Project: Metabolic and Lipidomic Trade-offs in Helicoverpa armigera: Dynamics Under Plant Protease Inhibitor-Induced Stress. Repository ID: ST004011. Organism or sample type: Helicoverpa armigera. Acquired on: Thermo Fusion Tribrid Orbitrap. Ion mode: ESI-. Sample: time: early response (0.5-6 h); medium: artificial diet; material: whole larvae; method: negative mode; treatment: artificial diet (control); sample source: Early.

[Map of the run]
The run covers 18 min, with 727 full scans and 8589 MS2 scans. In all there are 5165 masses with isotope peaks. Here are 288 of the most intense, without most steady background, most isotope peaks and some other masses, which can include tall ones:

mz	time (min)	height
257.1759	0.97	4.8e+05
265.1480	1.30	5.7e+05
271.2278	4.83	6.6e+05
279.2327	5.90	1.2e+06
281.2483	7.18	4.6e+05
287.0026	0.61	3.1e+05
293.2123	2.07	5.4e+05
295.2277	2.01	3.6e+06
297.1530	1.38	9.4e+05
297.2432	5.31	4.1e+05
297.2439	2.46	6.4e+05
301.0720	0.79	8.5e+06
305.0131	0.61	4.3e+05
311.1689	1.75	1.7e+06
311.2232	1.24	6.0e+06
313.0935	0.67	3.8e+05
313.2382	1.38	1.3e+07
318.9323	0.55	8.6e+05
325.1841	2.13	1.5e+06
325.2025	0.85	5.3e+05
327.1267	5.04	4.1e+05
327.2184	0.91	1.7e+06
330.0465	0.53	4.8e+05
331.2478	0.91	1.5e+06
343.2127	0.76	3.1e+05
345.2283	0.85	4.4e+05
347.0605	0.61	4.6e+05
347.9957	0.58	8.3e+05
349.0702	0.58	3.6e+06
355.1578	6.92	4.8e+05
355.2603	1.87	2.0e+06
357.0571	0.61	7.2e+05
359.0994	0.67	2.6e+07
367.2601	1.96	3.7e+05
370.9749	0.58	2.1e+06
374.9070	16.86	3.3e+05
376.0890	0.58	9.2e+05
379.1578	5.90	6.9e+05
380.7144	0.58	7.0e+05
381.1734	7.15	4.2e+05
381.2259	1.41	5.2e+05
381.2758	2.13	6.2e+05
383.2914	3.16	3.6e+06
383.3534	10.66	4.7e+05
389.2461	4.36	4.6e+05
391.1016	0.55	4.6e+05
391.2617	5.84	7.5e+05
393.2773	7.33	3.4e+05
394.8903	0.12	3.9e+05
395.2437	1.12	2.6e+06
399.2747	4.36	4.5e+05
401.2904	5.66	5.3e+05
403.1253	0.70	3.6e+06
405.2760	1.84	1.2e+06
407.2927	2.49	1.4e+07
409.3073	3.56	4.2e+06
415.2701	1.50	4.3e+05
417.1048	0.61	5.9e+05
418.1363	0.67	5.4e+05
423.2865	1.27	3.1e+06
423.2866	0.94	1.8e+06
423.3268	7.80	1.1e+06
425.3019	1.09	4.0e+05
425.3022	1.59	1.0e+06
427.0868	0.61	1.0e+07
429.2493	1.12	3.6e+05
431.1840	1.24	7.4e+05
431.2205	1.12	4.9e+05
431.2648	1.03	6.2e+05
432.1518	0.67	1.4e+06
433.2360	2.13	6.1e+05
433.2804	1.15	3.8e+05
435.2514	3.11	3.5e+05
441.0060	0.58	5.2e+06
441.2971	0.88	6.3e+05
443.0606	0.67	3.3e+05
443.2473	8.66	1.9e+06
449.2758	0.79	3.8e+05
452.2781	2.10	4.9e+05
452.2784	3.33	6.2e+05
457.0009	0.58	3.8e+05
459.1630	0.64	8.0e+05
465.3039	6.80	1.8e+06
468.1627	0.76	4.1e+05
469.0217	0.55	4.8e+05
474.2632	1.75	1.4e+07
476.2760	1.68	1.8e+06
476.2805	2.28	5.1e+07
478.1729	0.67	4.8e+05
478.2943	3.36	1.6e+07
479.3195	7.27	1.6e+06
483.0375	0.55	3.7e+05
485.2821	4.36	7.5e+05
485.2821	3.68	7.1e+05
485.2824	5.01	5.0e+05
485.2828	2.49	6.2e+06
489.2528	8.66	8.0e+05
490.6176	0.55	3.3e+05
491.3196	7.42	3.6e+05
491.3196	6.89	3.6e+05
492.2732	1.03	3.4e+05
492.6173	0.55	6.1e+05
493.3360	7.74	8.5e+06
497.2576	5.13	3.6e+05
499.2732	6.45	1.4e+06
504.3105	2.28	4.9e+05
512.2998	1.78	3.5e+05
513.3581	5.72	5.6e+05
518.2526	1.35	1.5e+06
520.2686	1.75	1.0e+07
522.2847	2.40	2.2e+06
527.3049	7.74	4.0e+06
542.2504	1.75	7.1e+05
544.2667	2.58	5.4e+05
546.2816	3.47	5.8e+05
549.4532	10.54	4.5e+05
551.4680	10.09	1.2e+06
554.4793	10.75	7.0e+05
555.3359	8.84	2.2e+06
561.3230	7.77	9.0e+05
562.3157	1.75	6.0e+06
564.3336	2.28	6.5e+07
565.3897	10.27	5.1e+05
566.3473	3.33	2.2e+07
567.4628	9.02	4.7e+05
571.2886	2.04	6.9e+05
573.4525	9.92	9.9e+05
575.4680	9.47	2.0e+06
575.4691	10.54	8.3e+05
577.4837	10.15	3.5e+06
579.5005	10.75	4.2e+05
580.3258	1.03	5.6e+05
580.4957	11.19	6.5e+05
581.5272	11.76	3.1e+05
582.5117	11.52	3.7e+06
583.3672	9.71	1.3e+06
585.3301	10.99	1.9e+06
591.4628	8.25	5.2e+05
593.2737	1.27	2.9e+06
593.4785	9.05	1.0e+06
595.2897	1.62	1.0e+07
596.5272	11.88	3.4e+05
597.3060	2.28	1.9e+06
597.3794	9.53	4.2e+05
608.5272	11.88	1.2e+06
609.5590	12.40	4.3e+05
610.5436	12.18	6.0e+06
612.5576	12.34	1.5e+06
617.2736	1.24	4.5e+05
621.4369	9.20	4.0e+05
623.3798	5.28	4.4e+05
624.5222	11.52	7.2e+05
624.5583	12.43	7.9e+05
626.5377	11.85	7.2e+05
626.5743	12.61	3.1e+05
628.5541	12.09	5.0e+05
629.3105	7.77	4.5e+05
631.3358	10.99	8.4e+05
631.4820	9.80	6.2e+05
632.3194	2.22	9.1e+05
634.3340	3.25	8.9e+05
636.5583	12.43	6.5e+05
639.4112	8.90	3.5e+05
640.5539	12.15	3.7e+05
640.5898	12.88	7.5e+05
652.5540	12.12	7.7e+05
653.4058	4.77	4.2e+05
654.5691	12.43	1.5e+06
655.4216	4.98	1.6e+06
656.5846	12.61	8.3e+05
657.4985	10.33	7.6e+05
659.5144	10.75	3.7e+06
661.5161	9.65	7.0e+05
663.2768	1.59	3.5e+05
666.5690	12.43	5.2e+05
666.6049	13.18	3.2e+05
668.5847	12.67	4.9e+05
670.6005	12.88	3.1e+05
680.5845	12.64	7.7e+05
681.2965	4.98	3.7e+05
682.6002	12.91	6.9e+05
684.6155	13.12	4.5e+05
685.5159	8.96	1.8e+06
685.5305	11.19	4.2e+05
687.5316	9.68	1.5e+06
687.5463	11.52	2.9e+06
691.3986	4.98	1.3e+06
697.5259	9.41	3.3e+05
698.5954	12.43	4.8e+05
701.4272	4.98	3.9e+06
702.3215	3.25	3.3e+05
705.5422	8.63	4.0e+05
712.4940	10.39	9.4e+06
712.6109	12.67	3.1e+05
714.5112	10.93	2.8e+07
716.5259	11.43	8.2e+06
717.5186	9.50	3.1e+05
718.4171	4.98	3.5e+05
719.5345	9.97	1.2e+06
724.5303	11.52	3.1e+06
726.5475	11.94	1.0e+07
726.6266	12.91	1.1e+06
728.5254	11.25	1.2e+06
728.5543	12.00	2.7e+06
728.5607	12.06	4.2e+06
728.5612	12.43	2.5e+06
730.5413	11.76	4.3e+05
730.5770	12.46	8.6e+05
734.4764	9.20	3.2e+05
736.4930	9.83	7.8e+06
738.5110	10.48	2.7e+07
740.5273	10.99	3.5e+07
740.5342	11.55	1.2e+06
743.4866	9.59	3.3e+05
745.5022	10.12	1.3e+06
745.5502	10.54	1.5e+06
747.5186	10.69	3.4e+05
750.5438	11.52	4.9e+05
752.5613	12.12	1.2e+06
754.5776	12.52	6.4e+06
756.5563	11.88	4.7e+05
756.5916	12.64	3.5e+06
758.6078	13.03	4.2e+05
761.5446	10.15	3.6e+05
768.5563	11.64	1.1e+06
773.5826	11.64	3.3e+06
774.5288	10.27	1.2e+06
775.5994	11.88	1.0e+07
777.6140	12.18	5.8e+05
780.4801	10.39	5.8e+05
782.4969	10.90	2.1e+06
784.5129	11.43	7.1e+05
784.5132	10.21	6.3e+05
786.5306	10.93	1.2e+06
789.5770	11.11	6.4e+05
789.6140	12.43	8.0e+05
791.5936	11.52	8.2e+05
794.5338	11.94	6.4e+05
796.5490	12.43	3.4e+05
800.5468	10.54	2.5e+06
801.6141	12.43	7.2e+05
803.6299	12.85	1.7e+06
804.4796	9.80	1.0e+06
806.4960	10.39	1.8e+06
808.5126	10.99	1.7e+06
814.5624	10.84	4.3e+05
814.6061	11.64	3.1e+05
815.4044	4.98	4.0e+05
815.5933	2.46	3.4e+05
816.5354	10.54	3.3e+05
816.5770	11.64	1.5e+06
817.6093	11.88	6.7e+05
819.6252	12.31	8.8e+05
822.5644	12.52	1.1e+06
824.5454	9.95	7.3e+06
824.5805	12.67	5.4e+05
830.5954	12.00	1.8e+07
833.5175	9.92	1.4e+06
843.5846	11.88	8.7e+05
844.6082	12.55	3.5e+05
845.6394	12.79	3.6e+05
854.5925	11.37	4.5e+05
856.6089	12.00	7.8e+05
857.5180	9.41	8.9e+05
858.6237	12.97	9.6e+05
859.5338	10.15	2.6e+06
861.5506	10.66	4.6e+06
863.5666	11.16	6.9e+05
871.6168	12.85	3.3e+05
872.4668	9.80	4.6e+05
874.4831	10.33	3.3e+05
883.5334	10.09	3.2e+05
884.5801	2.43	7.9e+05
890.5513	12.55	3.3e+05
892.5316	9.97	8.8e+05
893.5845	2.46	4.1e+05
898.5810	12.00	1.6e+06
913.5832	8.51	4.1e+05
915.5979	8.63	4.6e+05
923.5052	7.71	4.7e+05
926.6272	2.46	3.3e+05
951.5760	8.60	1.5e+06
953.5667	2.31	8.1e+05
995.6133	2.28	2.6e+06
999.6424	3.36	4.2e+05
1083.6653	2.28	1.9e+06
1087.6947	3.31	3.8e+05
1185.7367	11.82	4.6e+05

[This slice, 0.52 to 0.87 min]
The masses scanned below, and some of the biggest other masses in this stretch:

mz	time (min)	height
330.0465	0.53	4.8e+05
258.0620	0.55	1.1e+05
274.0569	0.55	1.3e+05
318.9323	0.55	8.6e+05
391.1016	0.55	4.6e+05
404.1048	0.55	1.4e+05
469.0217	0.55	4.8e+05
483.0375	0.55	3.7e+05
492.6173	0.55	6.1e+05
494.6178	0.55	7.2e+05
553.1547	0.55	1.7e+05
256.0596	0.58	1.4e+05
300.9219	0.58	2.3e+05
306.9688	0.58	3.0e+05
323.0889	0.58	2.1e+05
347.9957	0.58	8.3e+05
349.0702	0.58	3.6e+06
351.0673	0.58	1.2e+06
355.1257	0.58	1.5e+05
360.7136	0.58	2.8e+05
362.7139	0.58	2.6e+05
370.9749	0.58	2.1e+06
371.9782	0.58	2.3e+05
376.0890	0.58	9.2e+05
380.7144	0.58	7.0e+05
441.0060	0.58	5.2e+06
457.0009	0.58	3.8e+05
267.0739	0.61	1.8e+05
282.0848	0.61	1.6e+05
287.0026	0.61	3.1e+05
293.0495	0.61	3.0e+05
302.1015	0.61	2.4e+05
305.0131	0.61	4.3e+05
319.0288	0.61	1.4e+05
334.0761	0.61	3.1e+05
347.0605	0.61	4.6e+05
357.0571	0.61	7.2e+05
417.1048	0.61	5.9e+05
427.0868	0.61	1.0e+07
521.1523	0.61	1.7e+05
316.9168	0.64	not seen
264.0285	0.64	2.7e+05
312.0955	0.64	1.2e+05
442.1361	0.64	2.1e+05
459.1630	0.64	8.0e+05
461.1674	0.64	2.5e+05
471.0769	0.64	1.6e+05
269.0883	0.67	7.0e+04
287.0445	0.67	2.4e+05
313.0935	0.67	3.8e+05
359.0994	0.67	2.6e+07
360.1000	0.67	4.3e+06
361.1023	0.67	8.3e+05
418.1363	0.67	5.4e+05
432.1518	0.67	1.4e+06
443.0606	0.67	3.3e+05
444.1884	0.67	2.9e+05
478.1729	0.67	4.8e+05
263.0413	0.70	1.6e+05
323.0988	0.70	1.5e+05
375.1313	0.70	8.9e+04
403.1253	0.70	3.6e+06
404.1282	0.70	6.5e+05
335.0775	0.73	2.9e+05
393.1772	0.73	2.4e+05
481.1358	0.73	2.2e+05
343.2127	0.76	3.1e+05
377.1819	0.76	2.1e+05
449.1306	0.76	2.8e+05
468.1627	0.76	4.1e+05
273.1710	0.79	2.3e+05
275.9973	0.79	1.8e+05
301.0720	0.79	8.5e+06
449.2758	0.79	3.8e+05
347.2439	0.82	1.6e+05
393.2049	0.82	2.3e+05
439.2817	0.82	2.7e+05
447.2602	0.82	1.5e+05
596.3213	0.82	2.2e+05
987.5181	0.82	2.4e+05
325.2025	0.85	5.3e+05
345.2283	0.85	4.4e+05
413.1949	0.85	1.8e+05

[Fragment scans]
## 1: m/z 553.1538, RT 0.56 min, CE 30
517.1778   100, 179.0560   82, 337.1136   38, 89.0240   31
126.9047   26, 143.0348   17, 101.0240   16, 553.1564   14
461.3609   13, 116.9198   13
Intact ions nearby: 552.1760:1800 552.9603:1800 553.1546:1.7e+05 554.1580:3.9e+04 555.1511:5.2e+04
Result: Ion C19H34ClO16-, likely [M+Cl]- of C19H34O16; structure open. (p = 0.94).
Peaks:
- 89.0240 C3H5O3-
- 101.0240 C4H5O3-
- 143.0348 C6H7O4-
- 179.0560 C6H11O6-
- 337.1136 C13H21O10-
- 517.1778 C19H33O16- (loss of HCl)
- 553.1564 C19H34ClO16- (precursor)

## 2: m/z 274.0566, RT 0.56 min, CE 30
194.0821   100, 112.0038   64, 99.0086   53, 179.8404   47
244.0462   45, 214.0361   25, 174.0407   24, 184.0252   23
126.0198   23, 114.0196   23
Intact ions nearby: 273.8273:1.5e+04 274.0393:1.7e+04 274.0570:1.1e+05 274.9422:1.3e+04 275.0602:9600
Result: The ion is C10H12NO8-. (p = 0.97).
Peaks:
- 99.0086 C4H3O3-
- 112.0038 C4H2NO3-
- 114.0196 C4H4NO3-
- 126.0198 C5H4NO3-
- 174.0407 C6H8NO5-
- 184.0252 C7H6NO5- (loss of C3H6O3)
- 214.0361 C8H8NO6- (loss of C2H4O2)
- 244.0462 C9H10NO7- (loss of CH2O)

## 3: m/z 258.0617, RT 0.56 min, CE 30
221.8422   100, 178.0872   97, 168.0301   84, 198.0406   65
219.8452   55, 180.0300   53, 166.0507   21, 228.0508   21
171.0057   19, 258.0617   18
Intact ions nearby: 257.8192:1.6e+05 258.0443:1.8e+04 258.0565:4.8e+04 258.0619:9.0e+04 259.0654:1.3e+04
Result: The ion is C10H12NO7-. (p = 0.92) The spectrum may be mixed.
Peaks:
- 166.0507 C8H8NO3- (loss of C2H4O4)
- 168.0301 C7H6NO4- (loss of C3H6O3)
- 180.0300 C8H6NO4- (loss of C2H6O3)
- 198.0406 C8H8NO5- (loss of C2H4O2)
- 228.0508 C9H10NO6- (loss of CH2O)
- 258.0617 C10H12NO7- (precursor)

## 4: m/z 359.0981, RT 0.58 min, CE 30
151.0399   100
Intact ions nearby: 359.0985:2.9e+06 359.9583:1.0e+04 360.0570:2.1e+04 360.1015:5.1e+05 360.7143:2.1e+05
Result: [M+HCOO]- of C14H18O8; a weak lead is COC(=O)c1ccc(OC2OC(CO)C(O)C(O)C2O)cc1 or something close to it. (p = 0.51).
Peaks:
- 151.0399 C8H7O3-

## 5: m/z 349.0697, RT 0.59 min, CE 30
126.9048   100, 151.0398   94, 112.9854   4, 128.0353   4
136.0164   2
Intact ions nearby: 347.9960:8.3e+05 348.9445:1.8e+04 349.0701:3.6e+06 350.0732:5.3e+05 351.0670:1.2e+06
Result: Ion C14H18ClO8-, likely [M+Cl]- of C14H18O8; structure open. Much of the strong signal is not assigned to this ion.

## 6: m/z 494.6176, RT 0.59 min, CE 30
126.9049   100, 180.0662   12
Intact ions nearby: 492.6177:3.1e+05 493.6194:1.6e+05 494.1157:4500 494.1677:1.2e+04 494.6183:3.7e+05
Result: Likely inorganic or metal-containing ion. (p = 0.65)

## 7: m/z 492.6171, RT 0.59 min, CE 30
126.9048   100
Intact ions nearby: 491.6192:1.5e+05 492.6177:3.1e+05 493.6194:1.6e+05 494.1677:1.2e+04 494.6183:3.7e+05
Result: Likely inorganic or metal-containing ion. (p = 0.65)

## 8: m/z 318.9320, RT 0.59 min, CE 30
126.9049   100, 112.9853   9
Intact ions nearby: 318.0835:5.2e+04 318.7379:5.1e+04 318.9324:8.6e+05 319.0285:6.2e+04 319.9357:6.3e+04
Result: Likely inorganic or metal-containing ion. (p = 0.80)

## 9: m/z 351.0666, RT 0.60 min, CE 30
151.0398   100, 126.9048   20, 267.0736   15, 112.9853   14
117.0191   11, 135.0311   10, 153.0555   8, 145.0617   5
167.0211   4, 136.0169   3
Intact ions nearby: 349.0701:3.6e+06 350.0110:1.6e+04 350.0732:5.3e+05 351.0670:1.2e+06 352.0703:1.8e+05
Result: Ion C14H18ClO8-, likely [M+Cl]- of C14H18O8; structure open. What was isolated is the M+2 isotope of that ion. (p = 0.75)

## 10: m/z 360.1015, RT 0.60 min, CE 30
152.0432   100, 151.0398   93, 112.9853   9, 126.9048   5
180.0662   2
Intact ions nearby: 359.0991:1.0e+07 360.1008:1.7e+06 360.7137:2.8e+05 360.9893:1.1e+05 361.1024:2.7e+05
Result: The ion is C15H19O10-. What was isolated is the M+1 isotope of that ion.

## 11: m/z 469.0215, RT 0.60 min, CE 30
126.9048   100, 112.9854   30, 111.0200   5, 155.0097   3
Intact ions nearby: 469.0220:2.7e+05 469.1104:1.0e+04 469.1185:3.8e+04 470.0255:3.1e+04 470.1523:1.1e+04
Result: Likely inorganic or metal-containing ion. (p = 0.80)

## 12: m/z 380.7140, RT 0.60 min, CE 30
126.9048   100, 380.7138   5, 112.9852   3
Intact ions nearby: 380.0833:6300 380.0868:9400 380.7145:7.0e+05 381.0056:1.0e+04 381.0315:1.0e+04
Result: Likely inorganic or metal-containing ion. This scan alone may not settle the call. (p = 0.78)

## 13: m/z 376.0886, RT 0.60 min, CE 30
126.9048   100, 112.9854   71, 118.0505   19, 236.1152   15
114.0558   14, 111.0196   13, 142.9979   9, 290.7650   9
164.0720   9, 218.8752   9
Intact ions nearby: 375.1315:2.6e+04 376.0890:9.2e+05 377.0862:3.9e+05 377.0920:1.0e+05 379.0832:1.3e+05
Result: Comes out with scan 5, and the two masses fit one molecule, C14H18O8, as [M+Cl]- there and [M+NO3]- here. Without that clue: No annotation.

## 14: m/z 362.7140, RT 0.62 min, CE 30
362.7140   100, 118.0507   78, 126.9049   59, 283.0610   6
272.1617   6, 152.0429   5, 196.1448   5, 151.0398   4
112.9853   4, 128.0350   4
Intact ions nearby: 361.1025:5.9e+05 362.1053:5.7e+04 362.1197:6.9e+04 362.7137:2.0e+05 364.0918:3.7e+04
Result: Likely inorganic or metal-containing ion. This scan alone may not settle the call. (p = 0.78)

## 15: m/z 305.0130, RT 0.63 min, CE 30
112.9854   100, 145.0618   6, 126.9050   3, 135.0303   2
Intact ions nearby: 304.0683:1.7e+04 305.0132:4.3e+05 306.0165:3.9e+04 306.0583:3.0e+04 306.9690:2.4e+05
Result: Likely inorganic or metal-containing ion. (p = 0.80)

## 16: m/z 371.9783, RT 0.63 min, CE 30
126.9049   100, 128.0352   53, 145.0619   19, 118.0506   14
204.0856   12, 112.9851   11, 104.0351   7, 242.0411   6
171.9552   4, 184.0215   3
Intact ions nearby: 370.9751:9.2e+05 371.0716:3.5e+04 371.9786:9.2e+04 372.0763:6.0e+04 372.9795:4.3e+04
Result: Unknown. The spectrum may be mixed.

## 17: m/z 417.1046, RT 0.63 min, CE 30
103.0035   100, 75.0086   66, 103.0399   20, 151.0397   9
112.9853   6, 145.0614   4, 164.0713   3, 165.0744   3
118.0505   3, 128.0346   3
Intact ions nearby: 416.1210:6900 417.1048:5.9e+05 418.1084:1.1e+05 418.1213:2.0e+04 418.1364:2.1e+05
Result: Not annotated.

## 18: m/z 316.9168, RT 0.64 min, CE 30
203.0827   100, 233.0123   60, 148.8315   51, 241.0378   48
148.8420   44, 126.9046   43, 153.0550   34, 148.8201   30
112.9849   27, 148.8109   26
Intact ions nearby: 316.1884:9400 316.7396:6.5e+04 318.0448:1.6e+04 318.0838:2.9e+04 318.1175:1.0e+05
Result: Unassigned.

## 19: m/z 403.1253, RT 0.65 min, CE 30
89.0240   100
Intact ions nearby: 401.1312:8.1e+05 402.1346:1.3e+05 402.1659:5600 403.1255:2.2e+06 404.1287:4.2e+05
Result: Ion formula probably C18H19N4O7-. This ion alone may not settle the call. (p = 0.78).
Peaks:
- 89.0240 C3H5O3-

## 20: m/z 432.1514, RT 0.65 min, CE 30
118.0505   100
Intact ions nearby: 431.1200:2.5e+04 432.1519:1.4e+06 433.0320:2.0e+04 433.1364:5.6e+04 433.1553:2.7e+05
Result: Ion formula probably C18H26NO11-. (p = 0.67).
Peaks:
- 118.0505 C4H8NO3-

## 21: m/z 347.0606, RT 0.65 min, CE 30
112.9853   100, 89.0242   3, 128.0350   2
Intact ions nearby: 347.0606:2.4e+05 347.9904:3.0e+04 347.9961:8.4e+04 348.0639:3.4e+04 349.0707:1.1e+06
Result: Ion formula probably C11H14F3O9-. This ion alone may not settle the call. (p = 0.74).
Peaks:
- 112.9853 C2F3O2-

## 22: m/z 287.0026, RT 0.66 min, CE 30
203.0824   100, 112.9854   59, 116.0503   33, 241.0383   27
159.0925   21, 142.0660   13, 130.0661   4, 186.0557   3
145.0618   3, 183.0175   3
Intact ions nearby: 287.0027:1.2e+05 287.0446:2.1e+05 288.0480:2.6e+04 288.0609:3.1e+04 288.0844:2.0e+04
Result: No annotation. The spectrum may be mixed.

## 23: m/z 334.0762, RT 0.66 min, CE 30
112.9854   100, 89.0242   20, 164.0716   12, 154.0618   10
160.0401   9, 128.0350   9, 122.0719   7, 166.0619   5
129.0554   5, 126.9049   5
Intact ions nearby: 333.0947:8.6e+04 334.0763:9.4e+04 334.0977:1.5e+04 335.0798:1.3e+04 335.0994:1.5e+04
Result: The ion is C11H13N5NaO6-. This ion alone may not settle the call. (p = 0.93).
Peaks:
- 89.0242 C3H5O3-
- 112.9854 C2H2NaO4-
- 122.0719 C6H8N3-
- 128.0350 C5H6NO3-
- 129.0554 C6H9O3-
- 154.0618 C6H8N3O2-
- 160.0401 C9H6NO2-
- 164.0716 C9H10NO2-
- 166.0619 C7H8N3O2-

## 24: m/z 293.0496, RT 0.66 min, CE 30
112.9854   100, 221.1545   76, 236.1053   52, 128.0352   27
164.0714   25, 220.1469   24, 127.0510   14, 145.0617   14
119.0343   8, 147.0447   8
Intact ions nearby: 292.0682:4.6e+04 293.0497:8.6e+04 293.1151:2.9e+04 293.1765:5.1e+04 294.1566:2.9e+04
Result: Mass differences fit C6H12O6 to 112.9854. The spectrum may be mixed.

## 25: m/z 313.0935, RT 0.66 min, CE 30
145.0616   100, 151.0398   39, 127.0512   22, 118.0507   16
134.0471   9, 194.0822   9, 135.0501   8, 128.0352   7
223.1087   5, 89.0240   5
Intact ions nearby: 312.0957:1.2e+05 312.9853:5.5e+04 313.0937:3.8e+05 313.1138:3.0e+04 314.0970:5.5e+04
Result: Comes out with scan 4, and together they fit one molecule, C14H18O8, as [M+HCOO]- there and [M-H]- here. That would make the ion C14H17O8-.

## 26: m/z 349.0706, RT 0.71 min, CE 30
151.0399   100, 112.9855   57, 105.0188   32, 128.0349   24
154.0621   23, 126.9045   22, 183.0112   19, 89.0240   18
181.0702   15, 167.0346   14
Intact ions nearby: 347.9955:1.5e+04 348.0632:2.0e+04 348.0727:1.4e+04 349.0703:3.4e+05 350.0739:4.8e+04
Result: Ion formula probably C14H18ClO8-. This scan alone may not settle the call.

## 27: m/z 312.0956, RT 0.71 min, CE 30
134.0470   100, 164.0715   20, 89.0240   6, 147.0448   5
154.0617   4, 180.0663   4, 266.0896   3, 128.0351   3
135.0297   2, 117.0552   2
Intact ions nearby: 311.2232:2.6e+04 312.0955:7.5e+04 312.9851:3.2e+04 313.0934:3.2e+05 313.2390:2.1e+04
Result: The ion is C11H14N5O6-. (p = 1.00).
Peaks:
- 89.0240 C3H5O3-
- 134.0470 C5H4N5-
- 154.0617 C6H8N3O2-
- 164.0715 C9H10NO2-

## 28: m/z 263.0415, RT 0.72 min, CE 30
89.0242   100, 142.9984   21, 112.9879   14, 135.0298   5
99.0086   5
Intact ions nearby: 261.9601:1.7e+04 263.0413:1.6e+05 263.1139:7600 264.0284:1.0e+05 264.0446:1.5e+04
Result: The ion is C9H11O9-. (p = 0.96).
Peaks:
- 89.0242 C3H5O3-
- 99.0086 C4H3O3-
- 112.9879 C4HO4-
- 135.0298 C4H7O5-
- 142.9984 C5H3O5-
Chance of each structure for C9H12O9 [M-H]-:
- CC(O)C(=O)OC(O)(CO)C1OC(=O)C(O)=C1O (0.07)
- CC(O)C(=O)OC1(CO)OC(=O)C(CO)OC1=O (0.07)
- none of these (0.86)

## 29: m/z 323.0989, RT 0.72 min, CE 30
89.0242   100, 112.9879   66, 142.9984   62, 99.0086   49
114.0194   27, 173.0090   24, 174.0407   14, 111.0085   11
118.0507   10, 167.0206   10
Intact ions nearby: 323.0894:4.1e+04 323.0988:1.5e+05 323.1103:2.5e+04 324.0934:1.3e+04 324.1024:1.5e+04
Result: The ion is C12H19O10-. (p = 0.97).
Peaks:
- 89.0242 C3H5O3-
- 99.0086 C4H3O3-
- 111.0085 C5H3O3-
- 112.9879 C4HO4-
- 142.9984 C5H3O5-
- 173.0090 C6H5O6-

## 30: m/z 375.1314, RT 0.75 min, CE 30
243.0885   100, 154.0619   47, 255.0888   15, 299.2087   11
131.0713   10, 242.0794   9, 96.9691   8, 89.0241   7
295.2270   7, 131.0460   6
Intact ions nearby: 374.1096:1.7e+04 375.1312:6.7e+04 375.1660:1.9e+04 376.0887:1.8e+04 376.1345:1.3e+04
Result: The ion is C17H19N4O6-. (p = 0.99).
Peaks:
- 89.0241 C3H5O3-
- 131.0460 C4H7N2O3-
- 131.0713 C6H11O3-
- 154.0619 C6H8N3O2-
- 243.0885 C12H11N4O2-
- 255.0888 C13H11N4O2-

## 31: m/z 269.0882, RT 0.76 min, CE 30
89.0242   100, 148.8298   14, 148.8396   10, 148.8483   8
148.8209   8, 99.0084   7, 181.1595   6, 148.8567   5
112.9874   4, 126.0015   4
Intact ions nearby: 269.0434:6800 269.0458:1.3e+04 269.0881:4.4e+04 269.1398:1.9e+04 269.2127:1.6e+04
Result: Ion formula probably C9H17O9-. (p = 0.74) The spectrum may be mixed.
Peaks:
- 89.0242 C3H5O3-
- 99.0084 C4H3O3-
- 112.9874 C4HO4-

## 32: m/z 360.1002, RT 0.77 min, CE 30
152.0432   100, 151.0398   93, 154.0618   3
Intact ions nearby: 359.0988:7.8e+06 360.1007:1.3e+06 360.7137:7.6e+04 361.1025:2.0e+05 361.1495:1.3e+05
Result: The ion is C15H19O10-. What was isolated is the M+1 isotope of that ion.

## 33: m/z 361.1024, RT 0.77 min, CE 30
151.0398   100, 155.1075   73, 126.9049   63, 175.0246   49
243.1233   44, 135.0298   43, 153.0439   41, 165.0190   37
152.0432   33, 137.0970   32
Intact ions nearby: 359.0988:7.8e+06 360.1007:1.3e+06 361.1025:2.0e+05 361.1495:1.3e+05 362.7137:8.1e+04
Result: No confident match or formula. The spectrum may be mixed.

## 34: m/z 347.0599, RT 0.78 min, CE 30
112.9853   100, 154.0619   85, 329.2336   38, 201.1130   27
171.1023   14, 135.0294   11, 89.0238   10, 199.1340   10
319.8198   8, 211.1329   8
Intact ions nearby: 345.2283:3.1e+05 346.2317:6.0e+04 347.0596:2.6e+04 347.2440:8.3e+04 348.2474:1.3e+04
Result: Ion formula probably C11H14F3O9-. This ion alone may not settle the call. (p = 0.84) The spectrum may be mixed.
Peaks:
- 89.0238 C3H5O3-
- 112.9853 C2F3O2-
- 135.0294 C4H7O5-

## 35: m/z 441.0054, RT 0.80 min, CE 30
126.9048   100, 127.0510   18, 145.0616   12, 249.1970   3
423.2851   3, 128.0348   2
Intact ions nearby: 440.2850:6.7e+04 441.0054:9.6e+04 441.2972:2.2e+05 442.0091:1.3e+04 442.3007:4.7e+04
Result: No annotation. The spectrum may be mixed.

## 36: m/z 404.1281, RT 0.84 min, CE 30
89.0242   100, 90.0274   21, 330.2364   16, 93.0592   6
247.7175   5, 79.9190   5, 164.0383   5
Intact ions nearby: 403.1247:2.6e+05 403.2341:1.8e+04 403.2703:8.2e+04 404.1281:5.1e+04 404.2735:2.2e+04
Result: The ion is C17H23O11-. What was isolated is the M+1 isotope of that ion. (p = 0.91)

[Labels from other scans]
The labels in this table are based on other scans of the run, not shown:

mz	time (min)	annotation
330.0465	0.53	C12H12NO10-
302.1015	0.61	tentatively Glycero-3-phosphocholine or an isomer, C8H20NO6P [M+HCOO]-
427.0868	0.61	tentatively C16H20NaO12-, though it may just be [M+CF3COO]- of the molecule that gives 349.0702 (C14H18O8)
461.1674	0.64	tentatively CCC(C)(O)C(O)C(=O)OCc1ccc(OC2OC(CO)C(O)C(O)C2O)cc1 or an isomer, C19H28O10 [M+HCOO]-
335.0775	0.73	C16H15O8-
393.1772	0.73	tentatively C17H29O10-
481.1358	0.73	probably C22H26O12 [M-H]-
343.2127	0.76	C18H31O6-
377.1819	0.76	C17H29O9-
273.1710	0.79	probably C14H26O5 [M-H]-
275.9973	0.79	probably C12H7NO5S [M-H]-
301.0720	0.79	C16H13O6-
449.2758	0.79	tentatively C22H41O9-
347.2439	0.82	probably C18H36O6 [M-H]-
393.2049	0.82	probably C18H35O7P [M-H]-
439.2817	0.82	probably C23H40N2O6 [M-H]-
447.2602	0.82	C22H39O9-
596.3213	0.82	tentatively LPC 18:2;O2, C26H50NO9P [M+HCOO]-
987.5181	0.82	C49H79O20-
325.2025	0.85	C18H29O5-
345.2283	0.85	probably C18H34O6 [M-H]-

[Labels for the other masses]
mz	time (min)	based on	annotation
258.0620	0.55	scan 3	C10H12NO7- (the spectrum may be mixed)
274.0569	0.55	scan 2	C10H12NO8-
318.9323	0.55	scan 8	probably an inorganic or metal-containing ion
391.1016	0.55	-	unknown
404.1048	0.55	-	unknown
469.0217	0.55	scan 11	probably an inorganic or metal-containing ion
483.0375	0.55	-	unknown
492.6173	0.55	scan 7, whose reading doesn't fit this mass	unknown
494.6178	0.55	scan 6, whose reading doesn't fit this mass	unknown
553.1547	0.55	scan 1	probably C19H34O16 [M+Cl]-
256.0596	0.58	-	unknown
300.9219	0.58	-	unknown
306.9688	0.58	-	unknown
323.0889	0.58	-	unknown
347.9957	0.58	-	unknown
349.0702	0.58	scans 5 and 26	probably C14H18O8 [M+Cl]- (the spectrum may be mixed)
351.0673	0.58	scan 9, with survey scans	probably an isotope peak of 349.0702
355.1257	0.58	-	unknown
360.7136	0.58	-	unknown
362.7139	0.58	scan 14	probably an inorganic or metal-containing ion
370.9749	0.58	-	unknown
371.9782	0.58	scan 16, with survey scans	probably an isotope peak of 370.9749
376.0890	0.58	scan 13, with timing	probably [M+NO3]- of the molecule that gives 349.0702 (C14H18O8)
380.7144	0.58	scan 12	probably an inorganic or metal-containing ion
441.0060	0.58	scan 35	unknown
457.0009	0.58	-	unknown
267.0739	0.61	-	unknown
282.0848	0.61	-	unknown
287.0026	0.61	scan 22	unknown
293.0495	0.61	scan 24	unknown
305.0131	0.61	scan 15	probably an inorganic or metal-containing ion
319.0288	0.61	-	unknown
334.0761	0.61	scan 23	probably C11H13N5NaO6-
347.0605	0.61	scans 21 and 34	tentatively C11H14F3O9-
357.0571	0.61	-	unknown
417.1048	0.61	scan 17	unknown
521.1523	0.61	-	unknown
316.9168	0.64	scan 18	unknown
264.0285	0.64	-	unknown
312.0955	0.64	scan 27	C11H14N5O6-
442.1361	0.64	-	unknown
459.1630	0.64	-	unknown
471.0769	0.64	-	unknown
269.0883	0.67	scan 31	tentatively C9H17O9- (the spectrum may be mixed)
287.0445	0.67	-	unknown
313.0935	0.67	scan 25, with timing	probably [M-H]- of the molecule that gives 359.0994 (tentatively COC(=O)c1ccc(OC2OC(CO)C(O)C(O)C2O)cc1 or an isomer)
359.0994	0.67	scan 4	tentatively COC(=O)c1ccc(OC2OC(CO)C(O)C(O)C2O)cc1 or an isomer, C14H18O8 [M+HCOO]-
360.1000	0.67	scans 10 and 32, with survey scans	probably an isotope peak of 359.0994
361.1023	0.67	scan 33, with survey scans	probably an isotope peak of 359.0994
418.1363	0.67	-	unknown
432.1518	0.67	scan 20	tentatively C18H26NO11-
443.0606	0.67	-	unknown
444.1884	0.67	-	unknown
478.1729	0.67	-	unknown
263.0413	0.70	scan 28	C9H11O9-
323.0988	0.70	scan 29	C12H19O10-
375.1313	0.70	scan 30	C17H19N4O6-
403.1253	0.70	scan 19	tentatively C18H19N4O7-
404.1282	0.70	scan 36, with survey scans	probably an isotope peak of 403.1253
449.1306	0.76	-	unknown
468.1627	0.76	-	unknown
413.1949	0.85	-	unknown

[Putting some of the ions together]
- At 0.58 min, 2 masses probably come from one molecule, C14H18O8: 349.0702 [M+Cl]- and 376.0890 [M+NO3]-.
- At 0.67 min, 2 masses probably come from one molecule, tentatively COC(=O)c1ccc(OC2OC(CO)C(O)C(O)C2O)cc1 or an isomer (C14H18O8): 359.0994 [M+HCOO]- and 313.0935 [M-H]-.